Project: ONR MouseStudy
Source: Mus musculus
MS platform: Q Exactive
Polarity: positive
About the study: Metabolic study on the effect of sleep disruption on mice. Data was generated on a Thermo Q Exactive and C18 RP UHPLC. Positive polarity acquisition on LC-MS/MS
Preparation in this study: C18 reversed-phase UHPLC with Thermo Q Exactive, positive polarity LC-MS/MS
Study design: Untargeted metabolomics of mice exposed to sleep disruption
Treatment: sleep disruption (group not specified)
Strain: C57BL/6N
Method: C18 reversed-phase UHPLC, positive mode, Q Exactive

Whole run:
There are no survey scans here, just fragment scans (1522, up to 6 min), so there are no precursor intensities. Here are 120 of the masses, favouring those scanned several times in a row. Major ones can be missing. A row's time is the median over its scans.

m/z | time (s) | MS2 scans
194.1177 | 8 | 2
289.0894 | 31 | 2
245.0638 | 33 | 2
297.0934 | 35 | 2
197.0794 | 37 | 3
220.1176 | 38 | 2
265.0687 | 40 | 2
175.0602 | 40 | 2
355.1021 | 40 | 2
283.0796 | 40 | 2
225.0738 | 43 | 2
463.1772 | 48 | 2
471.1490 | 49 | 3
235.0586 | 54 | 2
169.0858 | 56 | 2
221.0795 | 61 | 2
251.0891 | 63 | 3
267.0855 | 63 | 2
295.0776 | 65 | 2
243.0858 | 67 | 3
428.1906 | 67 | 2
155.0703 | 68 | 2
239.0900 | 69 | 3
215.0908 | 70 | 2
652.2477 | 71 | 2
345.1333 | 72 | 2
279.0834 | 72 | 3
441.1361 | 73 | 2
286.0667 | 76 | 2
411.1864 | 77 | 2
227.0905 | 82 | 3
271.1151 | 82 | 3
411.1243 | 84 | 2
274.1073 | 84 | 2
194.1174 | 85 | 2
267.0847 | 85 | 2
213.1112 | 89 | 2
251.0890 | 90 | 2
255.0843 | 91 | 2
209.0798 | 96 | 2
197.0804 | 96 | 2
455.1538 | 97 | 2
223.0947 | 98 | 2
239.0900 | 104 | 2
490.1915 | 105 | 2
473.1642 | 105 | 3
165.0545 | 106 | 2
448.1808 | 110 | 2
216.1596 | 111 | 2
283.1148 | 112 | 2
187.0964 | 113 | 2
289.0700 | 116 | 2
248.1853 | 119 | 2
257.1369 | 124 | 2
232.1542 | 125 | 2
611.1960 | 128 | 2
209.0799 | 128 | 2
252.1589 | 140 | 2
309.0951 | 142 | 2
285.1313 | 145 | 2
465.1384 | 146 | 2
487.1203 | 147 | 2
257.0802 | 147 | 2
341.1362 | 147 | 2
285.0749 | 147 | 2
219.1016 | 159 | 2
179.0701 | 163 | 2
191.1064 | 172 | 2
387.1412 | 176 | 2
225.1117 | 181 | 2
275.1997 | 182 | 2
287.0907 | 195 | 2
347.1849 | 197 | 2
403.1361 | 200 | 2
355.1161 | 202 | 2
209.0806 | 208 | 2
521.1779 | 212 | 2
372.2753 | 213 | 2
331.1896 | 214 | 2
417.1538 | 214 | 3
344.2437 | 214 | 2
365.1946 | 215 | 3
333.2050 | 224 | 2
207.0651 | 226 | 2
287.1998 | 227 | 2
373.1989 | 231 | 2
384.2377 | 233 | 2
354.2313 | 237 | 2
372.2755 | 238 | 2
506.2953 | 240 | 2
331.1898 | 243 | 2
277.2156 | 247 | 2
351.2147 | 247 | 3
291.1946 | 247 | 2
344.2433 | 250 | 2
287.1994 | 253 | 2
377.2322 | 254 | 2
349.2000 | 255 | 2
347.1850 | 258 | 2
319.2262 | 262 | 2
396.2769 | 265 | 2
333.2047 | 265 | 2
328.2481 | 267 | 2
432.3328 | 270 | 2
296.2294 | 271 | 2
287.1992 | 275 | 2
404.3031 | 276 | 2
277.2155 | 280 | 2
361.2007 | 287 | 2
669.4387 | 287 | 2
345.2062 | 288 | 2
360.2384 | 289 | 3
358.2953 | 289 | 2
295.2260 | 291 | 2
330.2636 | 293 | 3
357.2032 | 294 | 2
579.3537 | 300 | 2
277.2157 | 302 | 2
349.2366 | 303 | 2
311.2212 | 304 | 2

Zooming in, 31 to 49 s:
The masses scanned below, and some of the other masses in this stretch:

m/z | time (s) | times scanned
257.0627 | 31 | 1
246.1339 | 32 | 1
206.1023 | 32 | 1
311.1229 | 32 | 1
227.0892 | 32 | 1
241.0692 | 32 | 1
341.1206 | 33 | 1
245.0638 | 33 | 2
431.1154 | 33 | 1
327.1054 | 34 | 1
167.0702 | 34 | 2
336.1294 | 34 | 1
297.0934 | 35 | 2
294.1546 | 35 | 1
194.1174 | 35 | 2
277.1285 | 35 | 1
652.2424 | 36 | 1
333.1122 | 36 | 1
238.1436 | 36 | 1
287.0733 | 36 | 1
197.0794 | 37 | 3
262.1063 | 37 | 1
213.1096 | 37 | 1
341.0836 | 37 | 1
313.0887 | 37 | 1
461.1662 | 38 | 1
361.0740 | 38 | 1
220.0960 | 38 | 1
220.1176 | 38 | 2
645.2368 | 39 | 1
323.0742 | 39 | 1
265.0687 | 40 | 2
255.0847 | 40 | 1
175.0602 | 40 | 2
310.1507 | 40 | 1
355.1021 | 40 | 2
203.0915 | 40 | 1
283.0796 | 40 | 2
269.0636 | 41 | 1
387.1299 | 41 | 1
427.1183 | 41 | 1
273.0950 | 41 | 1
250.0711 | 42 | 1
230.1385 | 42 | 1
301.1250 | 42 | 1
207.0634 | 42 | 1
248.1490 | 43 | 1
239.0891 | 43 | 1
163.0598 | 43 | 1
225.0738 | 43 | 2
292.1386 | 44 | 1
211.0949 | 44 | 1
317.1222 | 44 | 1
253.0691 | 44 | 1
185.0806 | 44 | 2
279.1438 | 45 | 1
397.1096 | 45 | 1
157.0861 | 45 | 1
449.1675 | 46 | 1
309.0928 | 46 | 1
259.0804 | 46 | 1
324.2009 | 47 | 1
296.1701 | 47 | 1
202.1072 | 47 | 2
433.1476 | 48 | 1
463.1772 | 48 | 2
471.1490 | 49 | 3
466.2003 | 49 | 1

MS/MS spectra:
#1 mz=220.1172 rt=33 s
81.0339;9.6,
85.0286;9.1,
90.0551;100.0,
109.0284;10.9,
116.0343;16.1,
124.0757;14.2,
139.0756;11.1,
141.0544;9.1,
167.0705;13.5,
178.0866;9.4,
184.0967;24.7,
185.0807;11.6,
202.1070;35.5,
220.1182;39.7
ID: Likely pantothenic acid, CC(C)(CO)C(O)C(=O)NCCC(=O)O (C9H17NO5, [M+H]+).
Peaks:
81.0339: C5H5O+
85.0286: C4H5O2+
90.0551: C3H8NO2+
109.0284: C6H5O2+
116.0343: C4H6NO3+ from *C(=O)NCCC(=O)O
124.0757: C7H10NO+
139.0756: C8H11O2+
141.0544: C7H9O3+
167.0705: C9H11O3+ loss of 2 H2O + NH3
184.0967: C9H14NO3+ loss of 2 H2O
185.0807: C9H13O4+ loss of H2O + NH3
202.1070: C9H16NO4+ loss of H2O
220.1182: precursor
Chance of each structure for C9H17NO5 [M+H]+:
0.79 pantothenic acid, CC(C)(CO)C(O)C(=O)NCCC(=O)O
0.04 CC(C)(CO)C(O)C(=O)OCCC(N)=O
0.17 other

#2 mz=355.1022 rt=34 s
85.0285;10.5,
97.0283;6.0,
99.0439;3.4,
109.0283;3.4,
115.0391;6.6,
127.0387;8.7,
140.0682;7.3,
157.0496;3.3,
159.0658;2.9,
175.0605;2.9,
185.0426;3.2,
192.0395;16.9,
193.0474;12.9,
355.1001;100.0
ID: Ion formula probably C16H19O9+.

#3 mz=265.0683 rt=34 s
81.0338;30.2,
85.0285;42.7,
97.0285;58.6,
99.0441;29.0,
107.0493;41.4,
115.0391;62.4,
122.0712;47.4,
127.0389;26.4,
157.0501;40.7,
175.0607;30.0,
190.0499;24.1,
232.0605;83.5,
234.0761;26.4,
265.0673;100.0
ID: Ion formula probably C11H14NaO6+. This ion alone may not settle the call.
Peaks:
81.0338: C5H5O+
85.0285: C4H5O2+
97.0285: C5H5O2+
99.0441: C5H7O2+
107.0493: C7H7O+
115.0391: C5H7O3+
127.0389: C6H7O3+
157.0501: C7H9O4+
175.0607: C7H11O5+ loss of C4H3NaO
265.0673: precursor

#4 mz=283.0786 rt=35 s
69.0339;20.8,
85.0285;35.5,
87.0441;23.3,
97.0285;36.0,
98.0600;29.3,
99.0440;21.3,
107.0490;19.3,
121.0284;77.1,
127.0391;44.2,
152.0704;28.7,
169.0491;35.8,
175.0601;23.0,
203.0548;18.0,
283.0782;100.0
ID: Ion formula probably C11H16NaO7+. This ion alone may not settle the call.
Peaks:
69.0339: C4H5O+
85.0285: C4H5O2+
87.0441: C4H7O2+
97.0285: C5H5O2+
99.0440: C5H7O2+
107.0490: C7H7O+
121.0284: C7H5O2+
127.0391: C6H7O3+
169.0491: C8H9O4+
175.0601: C7H11O5+
203.0548: C8H11O6+ loss of C3H5NaO
283.0782: precursor

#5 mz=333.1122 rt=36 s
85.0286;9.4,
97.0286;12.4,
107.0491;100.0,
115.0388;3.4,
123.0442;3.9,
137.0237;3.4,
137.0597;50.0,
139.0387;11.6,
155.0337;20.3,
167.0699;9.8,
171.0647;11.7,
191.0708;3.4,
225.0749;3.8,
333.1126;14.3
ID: Formula candidates: C21H17O4+, score 0.62. Assuming C21H17O4+: fragment formulas: 167.0699 C9H11O3+, 155.0337 C7H7O4+, 139.0387 C7H7O3+, 137.0597 C8H9O2+, 107.0491 C7H7O+, 97.0286 C5H5O2+, 85.0286 C4H5O2+.

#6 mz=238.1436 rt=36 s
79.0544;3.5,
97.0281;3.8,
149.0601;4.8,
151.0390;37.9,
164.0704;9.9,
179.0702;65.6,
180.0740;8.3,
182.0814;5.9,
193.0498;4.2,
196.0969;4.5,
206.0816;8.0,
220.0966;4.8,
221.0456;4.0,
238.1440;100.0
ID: Mass differences fit C3H9N to 179.0702. Small ions: 79.0544 C6H7+. Formula candidates: C13H20NO3+, score 0.38.

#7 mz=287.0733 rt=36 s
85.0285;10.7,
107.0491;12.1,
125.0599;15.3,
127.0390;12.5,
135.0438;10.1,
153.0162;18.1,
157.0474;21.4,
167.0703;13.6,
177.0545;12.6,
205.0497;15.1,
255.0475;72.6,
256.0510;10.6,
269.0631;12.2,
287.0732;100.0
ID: Ion C10H16NaO8+, likely [M+Na]+ of C10H16O8; structure open.
Peaks:
85.0285: C4H5O2+
107.0491: C7H7O+
125.0599: C7H9O2+
127.0390: C6H7O3+
135.0438: C8H7O2+
153.0162: C5H6NaO4+
157.0474: C5H10NaO4+
167.0703: C9H11O3+
255.0475: C9H12NaO7+ loss of CH4O
269.0631: C10H14NaO7+ loss of H2O
287.0732: precursor

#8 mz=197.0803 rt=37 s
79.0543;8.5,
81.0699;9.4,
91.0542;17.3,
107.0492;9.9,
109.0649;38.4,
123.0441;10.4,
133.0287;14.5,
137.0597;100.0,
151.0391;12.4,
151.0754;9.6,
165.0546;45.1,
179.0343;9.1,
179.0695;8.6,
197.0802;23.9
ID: Composition C10H13O4+; not identified further.
Peaks:
79.0543: C6H7+
81.0699: C6H9+
91.0542: C7H7+
107.0492: C7H7O+ loss of C3H6O3
109.0649: C7H9O+ loss of C3H4O3
123.0441: C7H7O2+ loss of C3H6O2
133.0287: C8H5O2+
137.0597: C8H9O2+ loss of C2H4O2
151.0391: C8H7O3+ loss of C2H6O
151.0754: C9H11O2+ loss of CH2O2
165.0546: C9H9O3+ loss of CH4O
179.0695: C10H11O3+ loss of H2O
197.0802: precursor

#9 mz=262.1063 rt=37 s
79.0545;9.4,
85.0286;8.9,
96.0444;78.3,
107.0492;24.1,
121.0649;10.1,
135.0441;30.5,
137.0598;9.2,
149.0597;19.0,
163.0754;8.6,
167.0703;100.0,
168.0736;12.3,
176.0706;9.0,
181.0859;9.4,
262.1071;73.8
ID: Composition C14H16NO4+; not identified further.
Peaks:
79.0545: C6H7+
85.0286: C4H5O2+
96.0444: C5H6NO+
107.0492: C7H7O+
121.0649: C8H9O+
135.0441: C8H7O2+
137.0598: C8H9O2+
149.0597: C9H9O2+
163.0754: C10H11O2+ loss of C4H5NO2
167.0703: C9H11O3+ loss of C5H5NO
176.0706: C10H10NO2+ loss of C4H6O2
181.0859: C10H13O3+ loss of C4H3NO
262.1071: precursor

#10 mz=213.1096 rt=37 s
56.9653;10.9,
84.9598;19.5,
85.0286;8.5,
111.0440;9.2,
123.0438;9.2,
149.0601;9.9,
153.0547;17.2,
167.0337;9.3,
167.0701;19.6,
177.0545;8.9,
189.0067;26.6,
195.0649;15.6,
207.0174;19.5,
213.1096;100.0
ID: Unknown.

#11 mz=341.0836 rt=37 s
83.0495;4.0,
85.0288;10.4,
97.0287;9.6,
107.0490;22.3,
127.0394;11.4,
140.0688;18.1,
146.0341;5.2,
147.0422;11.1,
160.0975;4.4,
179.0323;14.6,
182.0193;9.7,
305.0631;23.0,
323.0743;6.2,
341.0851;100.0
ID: Ion C13H18NaO9+, likely [M+Na]+ of C13H18O9; structure open.
Peaks:
83.0495: C5H7O+
85.0288: C4H5O2+
97.0287: C5H5O2+
107.0490: C7H7O+
127.0394: C6H7O3+
146.0341: C7H7NaO2+•
147.0422: C7H8NaO2+
179.0323: C7H8NaO4+
323.0743: C13H16NaO8+ loss of H2O
341.0851: precursor

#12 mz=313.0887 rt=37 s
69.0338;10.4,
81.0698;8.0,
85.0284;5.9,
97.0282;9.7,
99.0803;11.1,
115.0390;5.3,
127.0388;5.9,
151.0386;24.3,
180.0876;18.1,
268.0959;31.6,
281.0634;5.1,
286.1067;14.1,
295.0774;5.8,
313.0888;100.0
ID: Ion formula probably C12H18NaO8+.
Peaks:
69.0338: C4H5O+
81.0698: C6H9+
85.0284: C4H5O2+
97.0282: C5H5O2+
99.0803: C6H11O+
115.0390: C5H7O3+
127.0388: C6H7O3+
151.0386: C8H7O3+
281.0634: C11H14NaO7+ loss of CH4O
295.0774: C12H16NaO7+ loss of H2O
313.0888: precursor

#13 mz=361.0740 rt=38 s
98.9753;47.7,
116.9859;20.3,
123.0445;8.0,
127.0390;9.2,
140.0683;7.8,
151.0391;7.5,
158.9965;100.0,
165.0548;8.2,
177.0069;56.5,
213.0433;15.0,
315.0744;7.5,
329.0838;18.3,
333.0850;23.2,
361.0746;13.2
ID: Small ions: 123.0445 C7H7O2+.

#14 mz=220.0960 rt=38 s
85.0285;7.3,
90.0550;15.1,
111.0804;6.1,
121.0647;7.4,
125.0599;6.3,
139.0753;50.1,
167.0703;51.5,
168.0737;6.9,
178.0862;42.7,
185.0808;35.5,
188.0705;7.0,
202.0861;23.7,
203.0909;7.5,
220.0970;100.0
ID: Ion formula probably C12H14NO3+.
Peaks:
85.0285: C4H5O2+
90.0550: C3H8NO2+
111.0804: C7H11O+
121.0647: C8H9O+ loss of C4H5NO2
125.0599: C7H9O2+ loss of C5H5NO
139.0753: C8H11O2+ loss of C4H3NO
167.0703: C9H11O3+ loss of C3H3N
178.0862: C10H12NO2+ loss of C2H2O
188.0705: C11H10NO2+ loss of CH4O
202.0861: C12H12NO2+ loss of H2O
220.0970: precursor

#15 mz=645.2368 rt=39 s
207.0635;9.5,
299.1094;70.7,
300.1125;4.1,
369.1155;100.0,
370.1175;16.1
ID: Unknown.

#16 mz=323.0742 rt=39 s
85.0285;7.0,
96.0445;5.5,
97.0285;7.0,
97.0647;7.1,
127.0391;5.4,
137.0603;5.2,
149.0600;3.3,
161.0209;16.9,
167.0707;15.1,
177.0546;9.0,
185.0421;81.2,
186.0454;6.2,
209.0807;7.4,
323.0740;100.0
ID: Ion formula probably C13H16NaO8+. A better scan would help confirm this.
Peaks:
85.0285: C4H5O2+
97.0285: C5H5O2+
97.0647: C6H9O+
127.0391: C6H7O3+
137.0603: C8H9O2+
149.0600: C9H9O2+
161.0209: C7H6NaO3+
167.0707: C9H11O3+
177.0546: C10H9O3+
185.0421: C6H10NaO5+
209.0807: C11H13O4+
323.0740: precursor
Chance of each structure for C13H16O8 [M+Na]+:
0.05 1-(4-Hydroxybenzoyl)glucose, O=C(OC1OC(CO)C(O)C(O)C1O)c1ccc(O)cc1
0.03 O=C(O)c1cccc(OC2OC(CO)C(O)C(O)C2O)c1
0.03 Benzoic acid + 1O, O-Hex, O=C(O)c1ccccc1OC1OC(CO)C(O)C(O)C1O
0.89 other

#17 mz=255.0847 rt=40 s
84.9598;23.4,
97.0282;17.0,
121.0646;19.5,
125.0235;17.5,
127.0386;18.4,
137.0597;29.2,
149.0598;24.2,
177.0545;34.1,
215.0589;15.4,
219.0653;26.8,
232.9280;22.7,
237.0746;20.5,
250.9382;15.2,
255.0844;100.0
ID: Mass differences fit H2O to 237.0746. Formula candidates: C12H15O6+, score 0.77. Top candidate: [M+H]+ of C12H14O6. Assuming C12H15O6+: assigned ions: 237.0746 C12H13O5+, 219.0653 C12H11O4+, 177.0545 C10H9O3+, 149.0598 C9H9O2+, 137.0597 C8H9O2+, 127.0386 C6H7O3+, 125.0235 C6H5O3+, 121.0646 C8H9O+, 97.0282 C5H5O2+.

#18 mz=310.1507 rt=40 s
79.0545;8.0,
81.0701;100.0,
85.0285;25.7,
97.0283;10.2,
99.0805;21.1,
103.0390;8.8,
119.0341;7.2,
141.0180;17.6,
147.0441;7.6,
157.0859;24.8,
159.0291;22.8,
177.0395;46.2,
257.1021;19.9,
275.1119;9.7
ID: Ion C12H24NO8+, likely [M+NH4]+ of C12H20O8; structure open.
Peaks:
79.0545: C6H7+
81.0701: C6H9+
85.0285: C4H5O2+
97.0283: C5H5O2+
99.0805: C6H11O+
103.0390: C4H7O3+
119.0341: C4H7O4+
141.0180: C6H5O4+
147.0441: C9H7O2+
157.0859: C8H13O3+
159.0291: C6H7O5+
177.0395: C6H9O6+
257.1021: C12H17O6+ loss of 2 H2O + NH3
275.1119: C12H19O7+ loss of H2O + NH3

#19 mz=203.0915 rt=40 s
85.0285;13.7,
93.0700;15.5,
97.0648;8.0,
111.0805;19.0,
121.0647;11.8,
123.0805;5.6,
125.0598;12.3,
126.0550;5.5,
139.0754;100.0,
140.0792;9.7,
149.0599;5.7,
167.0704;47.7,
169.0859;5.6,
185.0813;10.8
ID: Comes out with scan 1, and the two masses fit one molecule, C9H17NO5, as [M+H]+ there and [M+H-NH3]+ here. So this ion is probably C9H15O5+.
Peaks:
85.0285: C4H5O2+
93.0700: C7H9+
97.0648: C6H9O+
111.0805: C7H11O+ loss of C2H4O4
121.0647: C8H9O+
123.0805: C8H11O+ loss of CH4O4
125.0598: C7H9O2+ loss of C2H6O3
139.0754: C8H11O2+ loss of CH2O2 + H2O
149.0599: C9H9O2+ loss of 3 H2O
167.0704: C9H11O3+ loss of 2 H2O
185.0813: C9H13O4+ loss of H2O

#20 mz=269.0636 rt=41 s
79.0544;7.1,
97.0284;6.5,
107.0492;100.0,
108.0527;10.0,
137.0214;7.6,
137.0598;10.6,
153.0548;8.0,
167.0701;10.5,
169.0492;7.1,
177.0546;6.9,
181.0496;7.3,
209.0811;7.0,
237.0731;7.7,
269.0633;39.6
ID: Ion formula probably C10H14NaO7+. This ion alone may not settle the call.
Peaks:
79.0544: C6H7+
97.0284: C5H5O2+
107.0492: C7H7O+
137.0214: C5H6NaO3+
137.0598: C8H9O2+
153.0548: C8H9O3+
167.0701: C9H11O3+
169.0492: C8H9O4+
177.0546: C10H9O3+
181.0496: C9H9O4+
269.0633: precursor

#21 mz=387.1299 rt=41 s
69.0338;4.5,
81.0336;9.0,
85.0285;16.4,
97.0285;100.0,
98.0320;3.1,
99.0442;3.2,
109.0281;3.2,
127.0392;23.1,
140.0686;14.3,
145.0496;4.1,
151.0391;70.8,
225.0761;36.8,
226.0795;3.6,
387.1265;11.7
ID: Ion formula probably C17H23O10+.
Peaks:
69.0338: C4H5O+
81.0336: C5H5O+
85.0285: C4H5O2+
97.0285: C5H5O2+
127.0392: C6H7O3+
145.0496: C6H9O4+
151.0391: C8H7O3+
225.0761: C11H13O5+
387.1265: precursor

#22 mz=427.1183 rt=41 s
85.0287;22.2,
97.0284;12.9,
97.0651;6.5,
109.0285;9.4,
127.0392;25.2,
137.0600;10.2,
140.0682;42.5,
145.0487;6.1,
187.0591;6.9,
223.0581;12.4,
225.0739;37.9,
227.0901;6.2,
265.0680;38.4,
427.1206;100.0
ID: Small ions: 127.0392 C6H7O3+, 97.0651 C6H9O+, 85.0287 C4H5O2+.

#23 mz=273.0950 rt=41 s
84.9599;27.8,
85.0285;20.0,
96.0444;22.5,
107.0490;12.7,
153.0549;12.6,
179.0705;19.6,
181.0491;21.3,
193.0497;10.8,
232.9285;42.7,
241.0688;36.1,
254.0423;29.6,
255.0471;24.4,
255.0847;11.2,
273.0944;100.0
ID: Mass differences fit H2O to 255.0847, CH4O to 241.0688. Small ions: 85.0285 C4H5O2+.

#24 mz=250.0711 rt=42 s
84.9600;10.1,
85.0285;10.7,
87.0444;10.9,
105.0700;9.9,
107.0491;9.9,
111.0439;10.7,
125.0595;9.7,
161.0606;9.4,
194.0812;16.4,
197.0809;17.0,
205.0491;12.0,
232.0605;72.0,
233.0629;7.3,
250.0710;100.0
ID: Ion formula probably C12H12NO5+.
Peaks:
85.0285: C4H5O2+
87.0444: C4H7O2+
105.0700: C8H9+
107.0491: C7H7O+
111.0439: C6H7O2+
125.0595: C7H9O2+
161.0606: C10H9O2+ loss of C2H3NO3
194.0812: C10H12NO3+ loss of C2O2
205.0491: C11H9O4+ loss of CH3NO
232.0605: C12H10NO4+ loss of H2O
250.0710: precursor
Chance of each structure for C12H11NO5 [M+H]+:
0.21 4-hydroxy-6,8-dimethoxyquinoline-3-carboxylic acid, COc1cc(OC)c2ncc(C(=O)O)c(O)c2c1
0.79 other

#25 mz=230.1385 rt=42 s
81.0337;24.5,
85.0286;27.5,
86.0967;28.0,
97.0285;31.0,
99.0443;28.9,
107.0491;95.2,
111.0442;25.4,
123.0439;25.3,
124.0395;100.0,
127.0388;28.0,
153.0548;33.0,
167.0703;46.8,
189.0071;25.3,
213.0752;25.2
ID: Composition C11H20NO4+; not identified further.
Peaks:
81.0337: C5H5O+
85.0286: C4H5O2+
86.0967: C5H12N+
97.0285: C5H5O2+
99.0443: C5H7O2+
107.0491: C7H7O+
111.0442: C6H7O2+
123.0439: C7H7O2+
124.0395: C6H6NO2+
127.0388: C6H7O3+
153.0548: C8H9O3+
167.0703: C9H11O3+

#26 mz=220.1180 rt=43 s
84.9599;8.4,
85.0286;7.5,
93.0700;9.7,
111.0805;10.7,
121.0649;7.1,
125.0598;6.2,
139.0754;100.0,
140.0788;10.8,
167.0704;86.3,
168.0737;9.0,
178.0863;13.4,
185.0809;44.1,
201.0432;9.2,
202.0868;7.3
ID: Ion C9H18NO5+, likely [M+NH4]+ of C9H14O5; structure open.
Peaks:
85.0286: C4H5O2+
93.0700: C7H9+
111.0805: C7H11O+
121.0649: C8H9O+
125.0598: C7H9O2+
139.0754: C8H11O2+
167.0704: C9H11O3+ loss of 2 H2O + NH3
185.0809: C9H13O4+ loss of H2O + NH3
Chance of each structure for C9H14O5 [M+NH4]+:
0.06 4-oxononanedioic acid, O=C(O)CCCCC(=O)CCC(=O)O
0.05 5-oxononanedioic acid, O=C(O)CCCC(=O)CCCC(=O)O
0.89 other

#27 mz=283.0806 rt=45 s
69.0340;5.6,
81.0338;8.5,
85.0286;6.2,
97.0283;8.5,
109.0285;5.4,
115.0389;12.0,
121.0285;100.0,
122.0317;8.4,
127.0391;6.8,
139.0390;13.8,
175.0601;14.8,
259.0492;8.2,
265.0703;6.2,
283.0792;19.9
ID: Composition C13H15O7+; not identified further.
Peaks:
69.0340: C4H5O+
81.0338: C5H5O+
85.0286: C4H5O2+
97.0283: C5H5O2+
109.0285: C6H5O2+
115.0389: C5H7O3+
121.0285: C7H5O2+
127.0391: C6H7O3+
139.0390: C7H7O3+
175.0601: C7H11O5+
265.0703: C13H13O6+ loss of H2O
283.0792: precursor

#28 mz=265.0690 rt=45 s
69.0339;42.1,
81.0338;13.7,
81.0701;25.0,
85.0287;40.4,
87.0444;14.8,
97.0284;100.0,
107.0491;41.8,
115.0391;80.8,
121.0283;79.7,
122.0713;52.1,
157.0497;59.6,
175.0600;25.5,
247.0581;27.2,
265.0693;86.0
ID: Mass differences fit H2O to 247.0581. Formula candidates: C13H13O6+, score 0.80; C7H14N4O5P+, score 0.09. Assuming C13H13O6+: fragment formulas: 157.0497 C7H9O4+, 121.0283 C7H5O2+, 115.0391 C5H7O3+, 107.0491 C7H7O+, 97.0284 C5H5O2+, 87.0444 C4H7O2+, 85.0287 C4H5O2+, 81.0701 C6H9+, 81.0338 C5H5O+, 69.0339 C4H5O+.

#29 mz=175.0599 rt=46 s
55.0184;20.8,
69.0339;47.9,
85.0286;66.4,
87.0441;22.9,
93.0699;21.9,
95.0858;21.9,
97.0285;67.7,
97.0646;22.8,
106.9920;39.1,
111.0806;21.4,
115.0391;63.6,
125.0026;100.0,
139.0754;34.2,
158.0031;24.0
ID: Composition C7H11O5+; not identified further.
Peaks:
55.0184: C3H3O+
69.0339: C4H5O+
85.0286: C4H5O2+ loss of C3H6O3
87.0441: C4H7O2+ loss of C3H4O3
97.0285: C5H5O2+ loss of C2H6O3
97.0646: C6H9O+ loss of CH2O4
115.0391: C5H7O3+ loss of C2H4O2

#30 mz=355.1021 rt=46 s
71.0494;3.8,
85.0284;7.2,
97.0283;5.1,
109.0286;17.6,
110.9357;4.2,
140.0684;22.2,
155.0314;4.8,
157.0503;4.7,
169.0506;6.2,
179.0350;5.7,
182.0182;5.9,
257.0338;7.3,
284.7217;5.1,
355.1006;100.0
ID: Ion formula probably C16H19O9+. A better scan would help confirm this.

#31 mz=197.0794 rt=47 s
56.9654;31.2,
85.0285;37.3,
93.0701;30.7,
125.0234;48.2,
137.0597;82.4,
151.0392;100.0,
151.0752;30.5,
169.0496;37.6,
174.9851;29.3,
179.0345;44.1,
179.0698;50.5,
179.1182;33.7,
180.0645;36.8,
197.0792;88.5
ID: Mass differences fit H2O to 179.0698, CH2O2 to 151.0752. Formula candidates: C10H13O4+, score 0.72. Top candidate: [M+H]+ of C10H12O4. Assuming C10H13O4+: peaks explained: 179.0698 C10H11O3+, 169.0496 C8H9O4+, 151.0752 C9H11O2+, 151.0392 C8H7O3+, 137.0597 C8H9O2+, 125.0234 C6H5O3+, 93.0701 C7H9+, 85.0285 C4H5O2+.

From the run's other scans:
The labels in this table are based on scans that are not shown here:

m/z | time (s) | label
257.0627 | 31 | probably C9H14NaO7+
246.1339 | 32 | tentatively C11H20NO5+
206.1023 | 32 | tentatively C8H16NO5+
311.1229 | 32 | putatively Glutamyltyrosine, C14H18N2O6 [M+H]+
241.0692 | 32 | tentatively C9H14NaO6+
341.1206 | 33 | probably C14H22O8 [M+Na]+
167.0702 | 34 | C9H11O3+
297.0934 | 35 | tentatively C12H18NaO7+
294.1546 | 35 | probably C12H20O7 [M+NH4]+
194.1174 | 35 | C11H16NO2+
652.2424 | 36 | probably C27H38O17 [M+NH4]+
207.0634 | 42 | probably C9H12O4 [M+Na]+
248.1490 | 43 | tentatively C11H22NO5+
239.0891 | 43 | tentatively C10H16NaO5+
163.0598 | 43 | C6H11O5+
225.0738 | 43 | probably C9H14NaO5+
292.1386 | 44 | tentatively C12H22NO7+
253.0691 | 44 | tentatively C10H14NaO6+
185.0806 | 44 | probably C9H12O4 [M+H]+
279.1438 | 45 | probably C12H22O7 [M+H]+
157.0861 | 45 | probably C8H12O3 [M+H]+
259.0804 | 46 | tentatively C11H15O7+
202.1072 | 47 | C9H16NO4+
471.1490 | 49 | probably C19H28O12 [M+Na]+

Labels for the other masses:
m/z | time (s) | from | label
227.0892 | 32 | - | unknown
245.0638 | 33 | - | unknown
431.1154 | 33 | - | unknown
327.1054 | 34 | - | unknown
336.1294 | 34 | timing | probably [M+NH4]+ of the molecule that gives 341.0836 (C13H18O9)
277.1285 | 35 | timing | probably [M+H]+ of the molecule that gives 294.1546 (C12H20O7)
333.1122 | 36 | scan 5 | unknown
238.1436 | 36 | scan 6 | unknown
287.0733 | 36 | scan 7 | probably C10H16O8 [M+Na]+
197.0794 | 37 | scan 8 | C10H13O4+
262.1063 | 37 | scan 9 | C14H16NO4+
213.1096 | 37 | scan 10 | unknown
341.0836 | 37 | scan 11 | probably C13H18O9 [M+Na]+
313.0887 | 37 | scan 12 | tentatively C12H18NaO8+
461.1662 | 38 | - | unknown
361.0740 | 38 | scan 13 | unknown
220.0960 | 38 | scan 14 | tentatively C12H14NO3+
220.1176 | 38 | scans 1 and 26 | likely pantothenic acid, C9H17NO5 [M+H]+
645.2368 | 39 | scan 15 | unknown
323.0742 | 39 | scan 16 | tentatively C13H16NaO8+
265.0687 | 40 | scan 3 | tentatively C11H14NaO6+
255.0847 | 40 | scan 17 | unknown
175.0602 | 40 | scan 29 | C7H11O5+
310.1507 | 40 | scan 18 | probably C12H20O8 [M+NH4]+
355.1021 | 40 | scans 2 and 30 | tentatively C16H19O9+
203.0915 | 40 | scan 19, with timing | probably [M+H-NH3]+ of the molecule that gives 220.1176 (likely pantothenic acid)
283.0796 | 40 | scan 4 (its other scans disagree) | tentatively C11H16NaO7+
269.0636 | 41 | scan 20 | tentatively C10H14NaO7+
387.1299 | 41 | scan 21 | tentatively C17H23O10+
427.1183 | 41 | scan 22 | unknown
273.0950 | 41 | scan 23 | unknown
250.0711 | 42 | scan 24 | tentatively C12H12NO5+
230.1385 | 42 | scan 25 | C11H20NO4+
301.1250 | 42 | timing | probably [M+Na]+ of the molecule that gives 279.1438 (C12H22O7)
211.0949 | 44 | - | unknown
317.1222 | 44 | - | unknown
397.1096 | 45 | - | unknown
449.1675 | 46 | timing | probably [M+H]+ of the molecule that gives 471.1490 (C19H28O12)
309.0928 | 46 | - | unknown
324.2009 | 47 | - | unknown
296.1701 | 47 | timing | probably [M+NH4]+ of the molecule that gives 279.1438 (C12H22O7)
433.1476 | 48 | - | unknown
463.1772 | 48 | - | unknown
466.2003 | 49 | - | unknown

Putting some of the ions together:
- At 35 s, 2 masses probably come from one molecule, C12H20O7: 294.1546 [M+NH4]+ and 277.1285 [M+H]+.
- At 37 s, 2 masses probably come from one molecule, C13H18O9: 341.0836 [M+Na]+ and 336.1294 [M+NH4]+.
- At 38 s, 2 masses probably come from one molecule, likely pantothenic acid (C9H17NO5): 220.1176 [M+H]+ and 203.0915 [M+H-NH3]+.
- At 45 s, 3 masses probably come from one molecule, C12H22O7: 279.1438 [M+H]+, 301.1250 [M+Na]+ and 296.1701 [M+NH4]+.
- At 49 s, 2 masses probably come from one molecule, C19H28O12: 471.1490 [M+Na]+ and 449.1675 [M+H]+.